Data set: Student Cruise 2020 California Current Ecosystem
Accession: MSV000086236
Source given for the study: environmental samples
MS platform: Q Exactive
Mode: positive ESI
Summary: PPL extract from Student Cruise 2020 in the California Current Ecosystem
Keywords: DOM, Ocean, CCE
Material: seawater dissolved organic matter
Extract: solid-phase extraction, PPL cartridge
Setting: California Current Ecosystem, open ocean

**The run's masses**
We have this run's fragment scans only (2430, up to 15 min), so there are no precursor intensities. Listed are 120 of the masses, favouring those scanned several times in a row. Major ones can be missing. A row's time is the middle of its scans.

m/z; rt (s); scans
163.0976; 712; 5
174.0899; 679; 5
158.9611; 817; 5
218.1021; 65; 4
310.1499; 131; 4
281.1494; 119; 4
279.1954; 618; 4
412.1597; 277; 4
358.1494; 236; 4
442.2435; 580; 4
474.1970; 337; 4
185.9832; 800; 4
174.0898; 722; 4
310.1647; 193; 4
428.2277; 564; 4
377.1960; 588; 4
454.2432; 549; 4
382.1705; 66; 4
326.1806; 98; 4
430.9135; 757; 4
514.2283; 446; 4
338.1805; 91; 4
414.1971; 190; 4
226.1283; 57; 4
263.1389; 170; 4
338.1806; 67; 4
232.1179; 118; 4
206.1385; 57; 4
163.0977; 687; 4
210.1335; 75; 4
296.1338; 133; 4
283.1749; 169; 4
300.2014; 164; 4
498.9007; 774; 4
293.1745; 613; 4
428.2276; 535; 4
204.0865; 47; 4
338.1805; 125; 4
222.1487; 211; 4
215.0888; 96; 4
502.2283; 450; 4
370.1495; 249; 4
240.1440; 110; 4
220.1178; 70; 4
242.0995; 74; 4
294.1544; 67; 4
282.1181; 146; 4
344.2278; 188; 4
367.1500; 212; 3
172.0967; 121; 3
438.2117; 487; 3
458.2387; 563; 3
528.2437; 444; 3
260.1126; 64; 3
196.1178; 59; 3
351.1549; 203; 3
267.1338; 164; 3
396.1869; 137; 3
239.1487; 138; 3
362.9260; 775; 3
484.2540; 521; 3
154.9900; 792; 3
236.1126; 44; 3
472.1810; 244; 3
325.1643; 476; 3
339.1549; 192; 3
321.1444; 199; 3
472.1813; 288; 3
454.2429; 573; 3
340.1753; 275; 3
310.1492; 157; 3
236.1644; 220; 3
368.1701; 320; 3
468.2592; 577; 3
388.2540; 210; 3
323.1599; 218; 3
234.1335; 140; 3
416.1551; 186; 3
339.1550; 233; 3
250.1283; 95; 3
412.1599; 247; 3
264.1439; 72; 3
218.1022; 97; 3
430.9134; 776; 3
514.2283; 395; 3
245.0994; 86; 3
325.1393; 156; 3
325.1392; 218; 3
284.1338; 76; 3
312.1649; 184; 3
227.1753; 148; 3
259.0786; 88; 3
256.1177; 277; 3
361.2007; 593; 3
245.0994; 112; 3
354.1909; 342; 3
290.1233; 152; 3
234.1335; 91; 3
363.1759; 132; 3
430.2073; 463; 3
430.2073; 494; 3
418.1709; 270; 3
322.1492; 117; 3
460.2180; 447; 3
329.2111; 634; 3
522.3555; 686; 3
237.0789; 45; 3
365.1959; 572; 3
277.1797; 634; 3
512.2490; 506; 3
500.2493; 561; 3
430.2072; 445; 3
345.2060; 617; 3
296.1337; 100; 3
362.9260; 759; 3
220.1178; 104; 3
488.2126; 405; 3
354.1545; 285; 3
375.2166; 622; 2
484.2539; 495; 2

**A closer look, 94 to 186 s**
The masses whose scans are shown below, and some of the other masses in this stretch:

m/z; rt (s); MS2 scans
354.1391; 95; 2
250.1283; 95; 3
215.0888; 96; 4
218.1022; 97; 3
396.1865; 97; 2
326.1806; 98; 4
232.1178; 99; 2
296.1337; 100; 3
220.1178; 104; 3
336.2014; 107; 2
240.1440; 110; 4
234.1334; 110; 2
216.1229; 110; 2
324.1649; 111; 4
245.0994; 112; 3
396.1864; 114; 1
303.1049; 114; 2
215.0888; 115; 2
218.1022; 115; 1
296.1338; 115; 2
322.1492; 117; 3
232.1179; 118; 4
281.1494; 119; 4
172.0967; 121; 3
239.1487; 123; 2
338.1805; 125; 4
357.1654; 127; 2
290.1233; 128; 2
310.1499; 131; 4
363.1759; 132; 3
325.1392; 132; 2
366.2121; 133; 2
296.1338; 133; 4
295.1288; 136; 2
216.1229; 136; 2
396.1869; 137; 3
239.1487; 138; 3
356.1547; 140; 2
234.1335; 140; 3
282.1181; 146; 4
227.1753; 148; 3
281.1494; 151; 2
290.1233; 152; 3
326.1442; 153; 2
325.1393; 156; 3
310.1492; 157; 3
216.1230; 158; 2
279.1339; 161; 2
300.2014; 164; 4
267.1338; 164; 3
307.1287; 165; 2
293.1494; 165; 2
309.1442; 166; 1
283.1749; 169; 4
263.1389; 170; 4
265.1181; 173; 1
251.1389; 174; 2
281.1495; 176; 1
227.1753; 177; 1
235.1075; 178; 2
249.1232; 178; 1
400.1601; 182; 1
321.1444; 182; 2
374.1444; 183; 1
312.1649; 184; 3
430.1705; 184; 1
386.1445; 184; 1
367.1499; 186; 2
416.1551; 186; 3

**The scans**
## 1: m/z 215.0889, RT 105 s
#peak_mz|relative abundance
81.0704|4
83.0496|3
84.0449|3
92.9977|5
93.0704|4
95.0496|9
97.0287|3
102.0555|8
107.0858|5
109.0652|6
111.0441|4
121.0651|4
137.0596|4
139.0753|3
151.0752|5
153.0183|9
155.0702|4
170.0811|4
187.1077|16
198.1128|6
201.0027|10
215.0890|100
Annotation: Low-mass fragments fit 84.0449 C4H6NO+. Often a marker: 84.0449 (glutamate or glutamine fragment); isomers are possible.

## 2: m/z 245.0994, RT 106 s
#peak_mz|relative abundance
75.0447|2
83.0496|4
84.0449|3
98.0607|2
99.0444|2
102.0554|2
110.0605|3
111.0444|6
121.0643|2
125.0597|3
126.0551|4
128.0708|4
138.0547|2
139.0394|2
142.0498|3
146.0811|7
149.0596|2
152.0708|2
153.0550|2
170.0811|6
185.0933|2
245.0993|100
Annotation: Best ion formula, uncertain: C9H18NaO6+.

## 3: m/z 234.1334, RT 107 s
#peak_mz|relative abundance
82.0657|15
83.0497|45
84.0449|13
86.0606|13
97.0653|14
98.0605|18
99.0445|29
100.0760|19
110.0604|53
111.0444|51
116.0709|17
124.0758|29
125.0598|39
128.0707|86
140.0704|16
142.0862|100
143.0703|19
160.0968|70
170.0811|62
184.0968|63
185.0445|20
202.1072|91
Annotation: Tentatively N-(4-hydroxy-2,5-dimethoxy-6-methyloxan-3-yl)acetamide, COC1OC(C)C(OC)C(O)C1NC(C)=O or a related isomer (C10H19NO5, [M+H]+).
Peaks:
82.0657: C5H8N+
83.0497: C5H7O+
84.0449: C4H6NO+
86.0606: C4H8NO+
97.0653: C6H9O+
98.0605: C5H8NO+
99.0445: C5H7O2+
100.0760: C5H10NO+
110.0604: C6H8NO+
111.0444: C6H7O2+
116.0709: C5H10NO2+
124.0758: C7H10NO+
125.0598: C7H9O2+
128.0707: C6H10NO2+
140.0704: C7H10NO2+
142.0862: C7H12NO2+ loss of C3H8O3
143.0703: C7H11O3+ loss of C3H9NO2
160.0968: C7H14NO3+ loss of C3H6O2
170.0811: C8H12NO3+
184.0968: C9H14NO3+
202.1072: C9H16NO4+ loss of CH4O

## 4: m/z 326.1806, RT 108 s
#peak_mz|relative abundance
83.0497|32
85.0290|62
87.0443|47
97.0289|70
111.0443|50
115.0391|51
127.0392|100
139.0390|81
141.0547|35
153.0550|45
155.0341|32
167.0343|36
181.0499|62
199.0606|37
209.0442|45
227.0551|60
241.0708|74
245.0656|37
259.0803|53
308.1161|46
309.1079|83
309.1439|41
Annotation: Best ion formula, uncertain: C13H28NO8+. This spectrum alone may not be enough to confirm it.
Peaks:
83.0497: C5H7O+
85.0290: C4H5O2+
87.0443: C4H7O2+
97.0289: C5H5O2+
111.0443: C6H7O2+
115.0391: C5H7O3+
127.0392: C6H7O3+
139.0390: C7H7O3+
141.0547: C7H9O3+
153.0550: C8H9O3+
155.0341: C7H7O4+
167.0343: C8H7O4+

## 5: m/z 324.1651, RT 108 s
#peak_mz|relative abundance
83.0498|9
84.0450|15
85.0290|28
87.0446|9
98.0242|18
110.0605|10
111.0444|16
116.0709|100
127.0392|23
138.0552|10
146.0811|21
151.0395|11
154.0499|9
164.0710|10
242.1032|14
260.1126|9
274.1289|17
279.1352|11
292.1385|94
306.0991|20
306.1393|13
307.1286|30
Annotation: Low-mass fragments fit 146.0811 C6H12NO3+, 116.0709 C5H10NO2+, 111.0444 C6H7O2+, 110.0605 C6H8NO+, 98.0242 C4H4NO2+, 87.0446 C4H7O2+, 85.0290 C4H5O2+, 84.0450 C4H6NO+, 83.0498 C5H7O+. Often a marker: 84.0450 (glutamate or glutamine fragment); isomers are possible.

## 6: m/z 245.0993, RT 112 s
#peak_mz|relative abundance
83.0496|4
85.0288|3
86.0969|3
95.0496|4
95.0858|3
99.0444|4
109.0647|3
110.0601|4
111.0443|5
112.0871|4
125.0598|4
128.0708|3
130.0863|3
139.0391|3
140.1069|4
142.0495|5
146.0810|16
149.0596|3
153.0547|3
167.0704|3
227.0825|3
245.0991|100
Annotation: Low-mass fragments fit 128.0708 C6H10NO2+, 112.0871 C5H10N3+, 110.0601 C6H8NO+, 109.0647 C7H9O+, 95.0858 C7H11+, 95.0496 C6H7O+, 83.0496 C5H7O+.

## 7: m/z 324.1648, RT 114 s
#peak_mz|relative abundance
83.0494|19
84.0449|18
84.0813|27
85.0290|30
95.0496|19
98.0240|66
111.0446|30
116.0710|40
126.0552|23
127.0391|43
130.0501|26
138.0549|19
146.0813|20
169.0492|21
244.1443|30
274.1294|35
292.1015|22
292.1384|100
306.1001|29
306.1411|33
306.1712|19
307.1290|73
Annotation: Low-mass fragments fit 146.0813 C6H12NO3+, 130.0501 C5H8NO3+, 127.0391 C6H7O3+, 126.0552 C6H8NO2+, 116.0710 C5H10NO2+, 111.0446 C6H7O2+, 98.0240 C4H4NO2+, 95.0496 C6H7O+, 85.0290 C4H5O2+, 84.0813 C5H10N+, 84.0449 C4H6NO+, 83.0494 C5H7O+. Often a marker: 84.0813 (lysine or pipecolate immonium), 84.0449 (glutamate or glutamine fragment); isomers are possible.

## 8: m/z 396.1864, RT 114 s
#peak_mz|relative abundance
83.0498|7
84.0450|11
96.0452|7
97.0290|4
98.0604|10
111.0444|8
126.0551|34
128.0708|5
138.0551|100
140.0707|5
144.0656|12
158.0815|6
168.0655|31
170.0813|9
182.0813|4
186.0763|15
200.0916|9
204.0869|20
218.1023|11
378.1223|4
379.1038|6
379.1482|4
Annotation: Tentatively COC1OC(C)C(OC2OC(CO)C(O)C(OC)C2NC(C)=O)C(O)C1O or a related isomer (C16H29NO10, [M+H]+).
Peaks:
83.0498: C5H7O+
84.0450: C4H6NO+
96.0452: C5H6NO+
97.0290: C5H5O2+
98.0604: C5H8NO+
111.0444: C6H7O2+
126.0551: C6H8NO2+
128.0708: C6H10NO2+
138.0551: C7H8NO2+
140.0707: C7H10NO2+
144.0656: C6H10NO3+
158.0815: C7H12NO3+
168.0655: C8H10NO3+
170.0813: C8H12NO3+
182.0813: C9H12NO3+
186.0763: C8H12NO4+
200.0916: C9H14NO4+
204.0869: C8H14NO5+
218.1023: C9H16NO5+

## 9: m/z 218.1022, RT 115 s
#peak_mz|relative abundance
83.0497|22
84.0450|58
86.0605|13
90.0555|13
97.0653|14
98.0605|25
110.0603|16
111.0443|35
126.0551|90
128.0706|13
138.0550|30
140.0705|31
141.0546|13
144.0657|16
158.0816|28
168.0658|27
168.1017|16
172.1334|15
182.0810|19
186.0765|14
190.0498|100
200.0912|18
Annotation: Ion formula C9H16NO5+; adduct and structure open.
Peaks:
83.0497: C5H7O+
84.0450: C4H6NO+
86.0605: C4H8NO+
90.0555: C3H8NO2+
97.0653: C6H9O+
98.0605: C5H8NO+
110.0603: C6H8NO+
111.0443: C6H7O2+
126.0551: C6H8NO2+ loss of C3H8O3
128.0706: C6H10NO2+ loss of C3H6O3
138.0550: C7H8NO2+
140.0705: C7H10NO2+ loss of C2H6O3
141.0546: C7H9O3+ loss of C2H7NO2
144.0657: C6H10NO3+ loss of C3H6O2
158.0816: C7H12NO3+ loss of C2H4O2
168.0658: C8H10NO3+
182.0810: C9H12NO3+ loss of 2 H2O
186.0765: C8H12NO4+ loss of CH4O

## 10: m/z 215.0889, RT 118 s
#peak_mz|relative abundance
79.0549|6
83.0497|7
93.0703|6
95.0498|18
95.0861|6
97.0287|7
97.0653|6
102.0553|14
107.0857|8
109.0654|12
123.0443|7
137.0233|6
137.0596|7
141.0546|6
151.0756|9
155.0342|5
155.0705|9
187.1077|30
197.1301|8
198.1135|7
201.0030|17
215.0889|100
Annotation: Best ion formula, uncertain: C8H16NaO5+.

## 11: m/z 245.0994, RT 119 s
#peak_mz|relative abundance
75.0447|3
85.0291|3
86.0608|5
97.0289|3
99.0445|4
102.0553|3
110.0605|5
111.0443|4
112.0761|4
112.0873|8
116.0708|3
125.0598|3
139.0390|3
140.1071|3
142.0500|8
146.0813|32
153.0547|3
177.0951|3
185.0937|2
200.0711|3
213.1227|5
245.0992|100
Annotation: Ion formula C9H18NaO6+; adduct and structure open. Another ion of the same compound would help confirm this.

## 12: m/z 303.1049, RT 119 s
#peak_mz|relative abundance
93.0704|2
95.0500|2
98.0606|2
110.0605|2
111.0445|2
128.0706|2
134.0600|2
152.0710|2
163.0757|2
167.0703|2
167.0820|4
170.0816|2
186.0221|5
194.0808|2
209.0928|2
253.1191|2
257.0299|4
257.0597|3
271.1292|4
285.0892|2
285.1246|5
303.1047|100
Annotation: Best ion formula, uncertain: C11H20NaO8+. Another ion of the same compound would help confirm this.

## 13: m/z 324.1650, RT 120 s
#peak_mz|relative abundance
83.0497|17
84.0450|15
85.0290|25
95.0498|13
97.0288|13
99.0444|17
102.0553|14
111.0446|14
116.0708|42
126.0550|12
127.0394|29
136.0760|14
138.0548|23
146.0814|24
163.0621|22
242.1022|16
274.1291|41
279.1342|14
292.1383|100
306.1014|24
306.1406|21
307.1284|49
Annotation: Low-mass fragments fit 146.0814 C6H12NO3+, 136.0760 C8H10NO+, 127.0394 C6H7O3+, 116.0708 C5H10NO2+, 111.0446 C6H7O2+, 102.0553 C4H8NO2+, 99.0444 C5H7O2+, 97.0288 C5H5O2+, 95.0498 C6H7O+, 85.0290 C4H5O2+, 84.0450 C4H6NO+, 83.0497 C5H7O+.

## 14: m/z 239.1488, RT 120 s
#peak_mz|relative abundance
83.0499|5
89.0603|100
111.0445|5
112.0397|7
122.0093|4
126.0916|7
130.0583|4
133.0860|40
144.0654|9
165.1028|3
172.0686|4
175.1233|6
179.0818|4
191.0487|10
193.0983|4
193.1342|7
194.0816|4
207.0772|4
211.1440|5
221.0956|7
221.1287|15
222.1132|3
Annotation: Formula candidates: C10H23O6+, score 0.46. Low-mass fragments fit 133.0860 C6H13O3+, 126.0916 C7H12NO+, 112.0397 C5H6NO2+, 89.0603 C4H9O2+. Often a marker: 133.0860 (polyethylene glycol unit), 89.0603 (polyethylene glycol unit); isomers are possible.

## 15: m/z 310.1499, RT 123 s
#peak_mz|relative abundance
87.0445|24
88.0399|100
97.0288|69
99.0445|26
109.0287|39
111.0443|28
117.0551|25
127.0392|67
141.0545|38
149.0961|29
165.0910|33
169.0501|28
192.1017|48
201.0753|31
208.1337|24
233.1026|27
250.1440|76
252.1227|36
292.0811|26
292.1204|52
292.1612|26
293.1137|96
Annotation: Best ion formula, uncertain: C12H24NO8+. This scan alone may not settle the call.
Peaks:
87.0445: C4H7O2+
97.0288: C5H5O2+
99.0445: C5H7O2+
109.0287: C6H5O2+
111.0443: C6H7O2+
117.0551: C5H9O3+
127.0392: C6H7O3+
141.0545: C7H9O3+
149.0961: C10H13O+
165.0910: C10H13O2+
169.0501: C8H9O4+
192.1017: C11H14NO2+
233.1026: C10H17O6+ loss of C2H7NO2

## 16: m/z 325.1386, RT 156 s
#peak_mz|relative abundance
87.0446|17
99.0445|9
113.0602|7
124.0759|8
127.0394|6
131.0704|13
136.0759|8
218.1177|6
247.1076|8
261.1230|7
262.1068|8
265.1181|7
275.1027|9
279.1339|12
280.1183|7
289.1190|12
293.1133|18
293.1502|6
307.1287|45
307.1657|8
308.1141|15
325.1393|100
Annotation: Ion formula C15H21N2O6+; adduct and structure open.
Peaks:
87.0446: C4H7O2+
99.0445: C5H7O2+
113.0602: C6H9O2+
124.0759: C7H10NO+
127.0394: C6H7O3+
131.0704: C6H11O3+
136.0759: C8H10NO+
218.1177: C13H16NO2+
247.1076: C13H15N2O3+ loss of C2H6O3
265.1181: C13H17N2O4+ loss of C2H4O2
275.1027: C14H15N2O4+
279.1339: C14H19N2O4+ loss of CH2O2
280.1183: C14H18NO5+ loss of CH3NO
289.1190: C15H17N2O4+ loss of 2 H2O
293.1133: C14H17N2O5+ loss of CH4O
307.1287: C15H19N2O5+ loss of H2O
308.1141: C15H18NO6+ loss of NH3
325.1393: C15H21N2O6+ precursor

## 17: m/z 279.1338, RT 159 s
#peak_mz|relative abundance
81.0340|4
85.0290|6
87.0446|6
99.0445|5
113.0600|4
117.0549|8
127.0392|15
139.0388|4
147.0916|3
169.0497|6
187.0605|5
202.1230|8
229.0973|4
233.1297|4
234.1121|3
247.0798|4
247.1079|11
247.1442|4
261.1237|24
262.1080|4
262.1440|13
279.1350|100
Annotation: Ion formula C14H19N2O4+; adduct and structure open.
Peaks:
81.0340: C5H5O+
85.0290: C4H5O2+
87.0446: C4H7O2+
99.0445: C5H7O2+
113.0600: C6H9O2+
117.0549: C5H9O3+
127.0392: C6H7O3+
139.0388: C7H7O3+
147.0916: C9H11N2+
169.0497: C8H9O4+
202.1230: C13H16NO+ loss of CH3NO3
229.0973: C13H13N2O2+
233.1297: C13H17N2O2+ loss of CH2O2
247.1079: C13H15N2O3+ loss of CH4O
261.1237: C14H17N2O3+ loss of H2O
262.1080: C14H16NO4+ loss of NH3
279.1350: C14H19N2O4+ precursor

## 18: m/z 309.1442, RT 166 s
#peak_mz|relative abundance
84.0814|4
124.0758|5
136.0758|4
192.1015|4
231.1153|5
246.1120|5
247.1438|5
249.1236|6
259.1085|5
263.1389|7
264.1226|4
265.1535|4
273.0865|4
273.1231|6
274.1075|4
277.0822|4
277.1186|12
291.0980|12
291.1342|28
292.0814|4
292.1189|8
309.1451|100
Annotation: Ion formula C15H21N2O5+; adduct and structure open.
Peaks:
84.0814: C5H10N+
124.0758: C7H10NO+
136.0758: C8H10NO+
192.1015: C11H14NO2+
249.1236: C13H17N2O3+ loss of C2H4O2
259.1085: C14H15N2O3+
263.1389: C14H19N2O3+ loss of CH2O2
274.1075: C15H16NO4+ loss of H2O + NH3
277.1186: C14H17N2O4+ loss of CH4O
291.1342: C15H19N2O4+ loss of H2O
292.1189: C15H18NO5+ loss of NH3
309.1451: C15H21N2O5+ precursor

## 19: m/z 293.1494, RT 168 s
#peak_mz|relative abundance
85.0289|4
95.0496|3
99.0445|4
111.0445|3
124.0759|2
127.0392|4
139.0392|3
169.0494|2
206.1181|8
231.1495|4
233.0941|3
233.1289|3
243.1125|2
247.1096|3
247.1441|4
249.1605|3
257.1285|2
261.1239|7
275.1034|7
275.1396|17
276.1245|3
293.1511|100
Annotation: Ion formula C15H21N2O4+; adduct and structure open.
Peaks:
85.0289: C4H5O2+
95.0496: C6H7O+
99.0445: C5H7O2+
111.0445: C6H7O2+
124.0759: C7H10NO+
127.0392: C6H7O3+
139.0392: C7H7O3+
169.0494: C8H9O4+
206.1181: C12H16NO2+ loss of C3H5NO2
231.1495: C14H19N2O+ loss of CH2O3
233.1289: C13H17N2O2+ loss of C2H4O2
243.1125: C14H15N2O2+
247.1441: C14H19N2O2+ loss of CH2O2
249.1605: C14H21N2O2+ loss of CO2
257.1285: C15H17N2O2+ loss of 2 H2O
261.1239: C14H17N2O3+ loss of CH4O
275.1396: C15H19N2O3+ loss of H2O
276.1245: C15H18NO4+ loss of NH3
293.1511: C15H21N2O4+ precursor

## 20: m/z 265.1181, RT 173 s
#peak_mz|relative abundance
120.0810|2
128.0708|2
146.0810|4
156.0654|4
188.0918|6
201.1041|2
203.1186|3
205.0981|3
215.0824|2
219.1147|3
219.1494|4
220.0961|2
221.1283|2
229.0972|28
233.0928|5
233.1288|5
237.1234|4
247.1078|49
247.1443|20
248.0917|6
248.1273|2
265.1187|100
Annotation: Ion formula C13H17N2O4+; adduct and structure open.
Peaks:
120.0810: C8H10N+
128.0708: C6H10NO2+
146.0810: C6H12NO3+
156.0654: C7H10NO3+
188.0918: C8H14NO4+ loss of C5H3N
203.1186: C12H15N2O+ loss of CH2O3
205.0981: C11H13N2O2+ loss of C2H4O2
229.0972: C13H13N2O2+ loss of 2 H2O
233.0928: C12H13N2O3+ loss of CH4O
237.1234: C12H17N2O3+ loss of CO
247.1078: C13H15N2O3+ loss of H2O
248.0917: C13H14NO4+ loss of NH3
265.1187: C13H17N2O4+ precursor

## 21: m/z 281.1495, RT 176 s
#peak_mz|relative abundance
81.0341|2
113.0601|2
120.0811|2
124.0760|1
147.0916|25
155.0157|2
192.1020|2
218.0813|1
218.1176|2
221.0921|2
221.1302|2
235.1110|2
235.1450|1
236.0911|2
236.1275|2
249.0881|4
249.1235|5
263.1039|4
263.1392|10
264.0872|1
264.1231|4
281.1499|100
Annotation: Ion formula C14H21N2O4+; adduct and structure open.
Peaks:
81.0341: C5H5O+
113.0601: C6H9O2+
120.0811: C8H10N+
124.0760: C7H10NO+
147.0916: C9H11N2+
192.1020: C11H14NO2+ loss of C3H7NO2
218.0813: C12H12NO3+
218.1176: C13H16NO2+ loss of CH5NO2
221.0921: C11H13N2O3+ loss of C3H8O
235.1450: C13H19N2O2+ loss of CH2O2
249.1235: C13H17N2O3+ loss of CH4O
263.1392: C14H19N2O3+ loss of H2O
264.1231: C14H18NO4+ loss of NH3
281.1499: C14H21N2O4+ precursor

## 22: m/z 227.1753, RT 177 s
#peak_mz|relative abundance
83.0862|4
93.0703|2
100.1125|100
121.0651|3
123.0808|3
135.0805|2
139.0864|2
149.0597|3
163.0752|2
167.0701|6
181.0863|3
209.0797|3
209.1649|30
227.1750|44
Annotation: Ion formula C12H23N2O2+; adduct and structure open.
Peaks:
83.0862: C6H11+
100.1125: C6H14N+
209.1649: C12H21N2O+ loss of H2O
227.1750: C12H23N2O2+ precursor

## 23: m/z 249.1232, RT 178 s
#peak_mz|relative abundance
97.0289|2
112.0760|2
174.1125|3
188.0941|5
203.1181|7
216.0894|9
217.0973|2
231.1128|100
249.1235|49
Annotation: Ion formula C13H17N2O3+; adduct and structure open.
Peaks:
203.1181: C12H15N2O+ loss of CH2O2
231.1128: C13H15N2O2+ loss of H2O
249.1235: C13H17N2O3+ precursor

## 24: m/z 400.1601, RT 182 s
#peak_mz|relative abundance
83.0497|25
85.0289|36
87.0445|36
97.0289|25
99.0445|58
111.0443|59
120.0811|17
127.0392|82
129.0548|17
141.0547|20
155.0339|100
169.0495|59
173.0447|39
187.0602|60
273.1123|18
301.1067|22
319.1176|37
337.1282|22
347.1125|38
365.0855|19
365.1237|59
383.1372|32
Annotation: Ion C18H26NO9+, likely [M+NH4]+ of C18H22O9; structure open.
Peaks:
83.0497: C5H7O+
85.0289: C4H5O2+
87.0445: C4H7O2+
97.0289: C5H5O2+
99.0445: C5H7O2+
111.0443: C6H7O2+
127.0392: C6H7O3+
129.0548: C6H9O3+
141.0547: C7H9O3+
155.0339: C7H7O4+
169.0495: C8H9O4+
173.0447: C7H9O5+
187.0602: C8H11O5+
273.1123: C16H17O4+
319.1176: C17H19O6+
337.1282: C17H21O7+ loss of CH5NO2
347.1125: C18H19O7+ loss of 2 H2O + NH3
365.1237: C18H21O8+ loss of H2O + NH3

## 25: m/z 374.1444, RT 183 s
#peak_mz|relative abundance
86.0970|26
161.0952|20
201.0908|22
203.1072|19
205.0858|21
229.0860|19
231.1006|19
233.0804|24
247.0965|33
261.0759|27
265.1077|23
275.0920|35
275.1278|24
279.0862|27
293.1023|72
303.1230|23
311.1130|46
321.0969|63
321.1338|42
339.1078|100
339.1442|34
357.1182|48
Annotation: Ion formula C16H24NO9+; adduct and structure open.
Peaks:
201.0908: C13H13O2+
203.1072: C13H15O2+
205.0858: C12H13O3+
229.0860: C14H13O3+
247.0965: C14H15O4+
261.0759: C14H13O5+
265.1077: C14H17O5+
275.0920: C15H15O5+
279.0862: C14H15O6+
293.1023: C15H17O6+
311.1130: C15H19O7+ loss of CH5NO2
321.0969: C16H17O7+ loss of 2 H2O + NH3
339.1078: C16H19O8+ loss of H2O + NH3
357.1182: C16H21O9+ loss of NH3

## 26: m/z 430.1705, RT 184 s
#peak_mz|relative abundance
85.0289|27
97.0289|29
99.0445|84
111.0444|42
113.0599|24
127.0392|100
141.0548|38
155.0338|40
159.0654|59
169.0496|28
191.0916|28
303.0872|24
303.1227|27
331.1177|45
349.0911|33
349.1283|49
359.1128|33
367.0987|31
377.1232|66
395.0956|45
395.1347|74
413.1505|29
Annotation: Ion C19H28NO10+, likely [M+NH4]+ of C19H24O10; structure open.
Peaks:
85.0289: C4H5O2+
97.0289: C5H5O2+
99.0445: C5H7O2+
111.0444: C6H7O2+
113.0599: C6H9O2+
127.0392: C6H7O3+
141.0548: C7H9O3+
155.0338: C7H7O4+
159.0654: C7H11O4+
169.0496: C8H9O4+
191.0916: C8H15O5+
303.0872: C16H15O6+
303.1227: C17H19O5+
331.1177: C18H19O6+
349.1283: C18H21O7+
359.1128: C19H19O7+
377.1232: C19H21O8+ loss of 2 H2O + NH3
395.1347: C19H23O9+ loss of H2O + NH3

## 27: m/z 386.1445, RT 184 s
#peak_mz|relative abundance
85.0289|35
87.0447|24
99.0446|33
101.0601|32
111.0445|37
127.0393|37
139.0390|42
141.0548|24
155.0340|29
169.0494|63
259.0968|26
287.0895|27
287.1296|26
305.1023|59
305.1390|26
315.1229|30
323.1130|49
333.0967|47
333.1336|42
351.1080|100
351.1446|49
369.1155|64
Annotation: Ion C17H24NO9+, likely [M+NH4]+ of C17H20O9; structure open.
Peaks:
85.0289: C4H5O2+
87.0447: C4H7O2+
99.0446: C5H7O2+
101.0601: C5H9O2+
111.0445: C6H7O2+
127.0393: C6H7O3+
139.0390: C7H7O3+
141.0548: C7H9O3+
155.0340: C7H7O4+
169.0494: C8H9O4+
259.0968: C15H15O4+
305.1023: C16H17O6+
323.1130: C16H19O7+ loss of CH5NO2
333.0967: C17H17O7+ loss of 2 H2O + NH3
351.1080: C17H19O8+ loss of H2O + NH3

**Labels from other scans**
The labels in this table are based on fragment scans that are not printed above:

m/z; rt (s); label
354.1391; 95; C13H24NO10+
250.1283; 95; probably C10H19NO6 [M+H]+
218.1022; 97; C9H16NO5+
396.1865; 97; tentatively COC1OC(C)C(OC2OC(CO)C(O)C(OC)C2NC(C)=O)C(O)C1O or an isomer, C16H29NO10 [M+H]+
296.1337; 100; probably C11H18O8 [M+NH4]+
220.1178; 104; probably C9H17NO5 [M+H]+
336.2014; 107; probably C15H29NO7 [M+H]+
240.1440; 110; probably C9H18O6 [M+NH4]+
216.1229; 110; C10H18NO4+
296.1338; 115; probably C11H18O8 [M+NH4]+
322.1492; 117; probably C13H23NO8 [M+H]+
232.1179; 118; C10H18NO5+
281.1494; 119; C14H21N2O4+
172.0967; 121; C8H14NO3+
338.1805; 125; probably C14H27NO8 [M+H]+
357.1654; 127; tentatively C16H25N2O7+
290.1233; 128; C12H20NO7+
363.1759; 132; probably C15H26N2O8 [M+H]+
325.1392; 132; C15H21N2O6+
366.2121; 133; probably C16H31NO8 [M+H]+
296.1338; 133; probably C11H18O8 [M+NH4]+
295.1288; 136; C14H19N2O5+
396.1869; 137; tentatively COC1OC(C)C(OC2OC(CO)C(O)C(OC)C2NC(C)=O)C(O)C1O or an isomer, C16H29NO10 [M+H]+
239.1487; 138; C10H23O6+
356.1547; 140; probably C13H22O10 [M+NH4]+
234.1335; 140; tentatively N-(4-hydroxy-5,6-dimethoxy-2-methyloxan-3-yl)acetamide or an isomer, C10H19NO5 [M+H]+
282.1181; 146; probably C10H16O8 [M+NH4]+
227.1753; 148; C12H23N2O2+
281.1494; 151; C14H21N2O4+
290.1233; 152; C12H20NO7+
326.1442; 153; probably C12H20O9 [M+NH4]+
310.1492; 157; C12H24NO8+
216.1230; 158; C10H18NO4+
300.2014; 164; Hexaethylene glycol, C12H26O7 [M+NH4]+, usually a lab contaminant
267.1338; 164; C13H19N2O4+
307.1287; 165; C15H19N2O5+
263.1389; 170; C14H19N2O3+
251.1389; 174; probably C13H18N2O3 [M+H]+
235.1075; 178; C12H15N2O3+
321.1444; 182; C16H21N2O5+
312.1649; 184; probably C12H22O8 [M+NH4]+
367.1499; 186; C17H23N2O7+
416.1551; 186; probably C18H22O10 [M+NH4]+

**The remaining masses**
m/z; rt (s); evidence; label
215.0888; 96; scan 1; unknown
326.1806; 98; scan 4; tentatively C13H28NO8+
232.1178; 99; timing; probably [M+H-H2O]+ of the molecule that gives 250.1283 (C10H19NO6)
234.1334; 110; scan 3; tentatively N-(4-hydroxy-2,5-dimethoxy-6-methyloxan-3-yl)acetamide or an isomer, C10H19NO5 [M+H]+
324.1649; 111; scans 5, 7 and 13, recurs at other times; unknown (perhaps background, or a peak's tail)
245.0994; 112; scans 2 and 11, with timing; probably [M+Na]+ of the molecule that gives 240.1440 (C9H18O6)
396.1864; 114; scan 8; tentatively COC1OC(C)C(OC2OC(CO)C(O)C(OC)C2NC(C)=O)C(O)C1O or an isomer, C16H29NO10 [M+H]+
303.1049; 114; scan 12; tentatively C11H20NaO8+
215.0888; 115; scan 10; tentatively C8H16NaO5+
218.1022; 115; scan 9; C9H16NO5+
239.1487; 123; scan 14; unknown
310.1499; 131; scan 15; tentatively C12H24NO8+
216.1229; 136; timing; probably [M+H-H2O]+ of the molecule that gives 234.1335 (C10H19NO5)
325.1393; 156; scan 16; C15H21N2O6+
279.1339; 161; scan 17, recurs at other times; C14H19N2O4+ (perhaps background, or a peak's tail)
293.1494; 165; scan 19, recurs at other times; C15H21N2O4+ (perhaps background, or a peak's tail)
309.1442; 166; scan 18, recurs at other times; C15H21N2O5+ (perhaps background, or a peak's tail)
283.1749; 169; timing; probably [M+H]+ of the molecule that gives 300.2014 (Hexaethylene glycol), usually a lab contaminant
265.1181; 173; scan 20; C13H17N2O4+
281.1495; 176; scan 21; C14H21N2O4+
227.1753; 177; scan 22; C12H23N2O2+
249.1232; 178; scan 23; C13H17N2O3+
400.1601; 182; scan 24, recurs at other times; probably C18H22O9 [M+NH4]+ (perhaps background, or a peak's tail)
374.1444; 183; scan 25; C16H24NO9+
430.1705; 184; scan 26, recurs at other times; probably C19H24O10 [M+NH4]+ (perhaps background, or a peak's tail)
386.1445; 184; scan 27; probably C17H20O9 [M+NH4]+

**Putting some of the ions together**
- At 95 s, 2 masses probably come from one molecule, C10H19NO6: 250.1283 [M+H]+ and 232.1178 [M+H-H2O]+.
- At 110 s, 2 masses probably come from one molecule, C9H18O6: 240.1440 [M+NH4]+ and 245.0994 [M+Na]+.
- At 140 s, 2 masses probably come from one molecule, tentatively N-(4-hydroxy-5,6-dimethoxy-2-methyloxan-3-yl)acetamide or an isomer (C10H19NO5): 234.1335 [M+H]+ and 216.1229 [M+H-H2O]+.
- At 164 s, 2 masses probably come from one molecule, Hexaethylene glycol (C12H26O7), usually a lab contaminant: 300.2014 [M+NH4]+ and 283.1749 [M+H]+.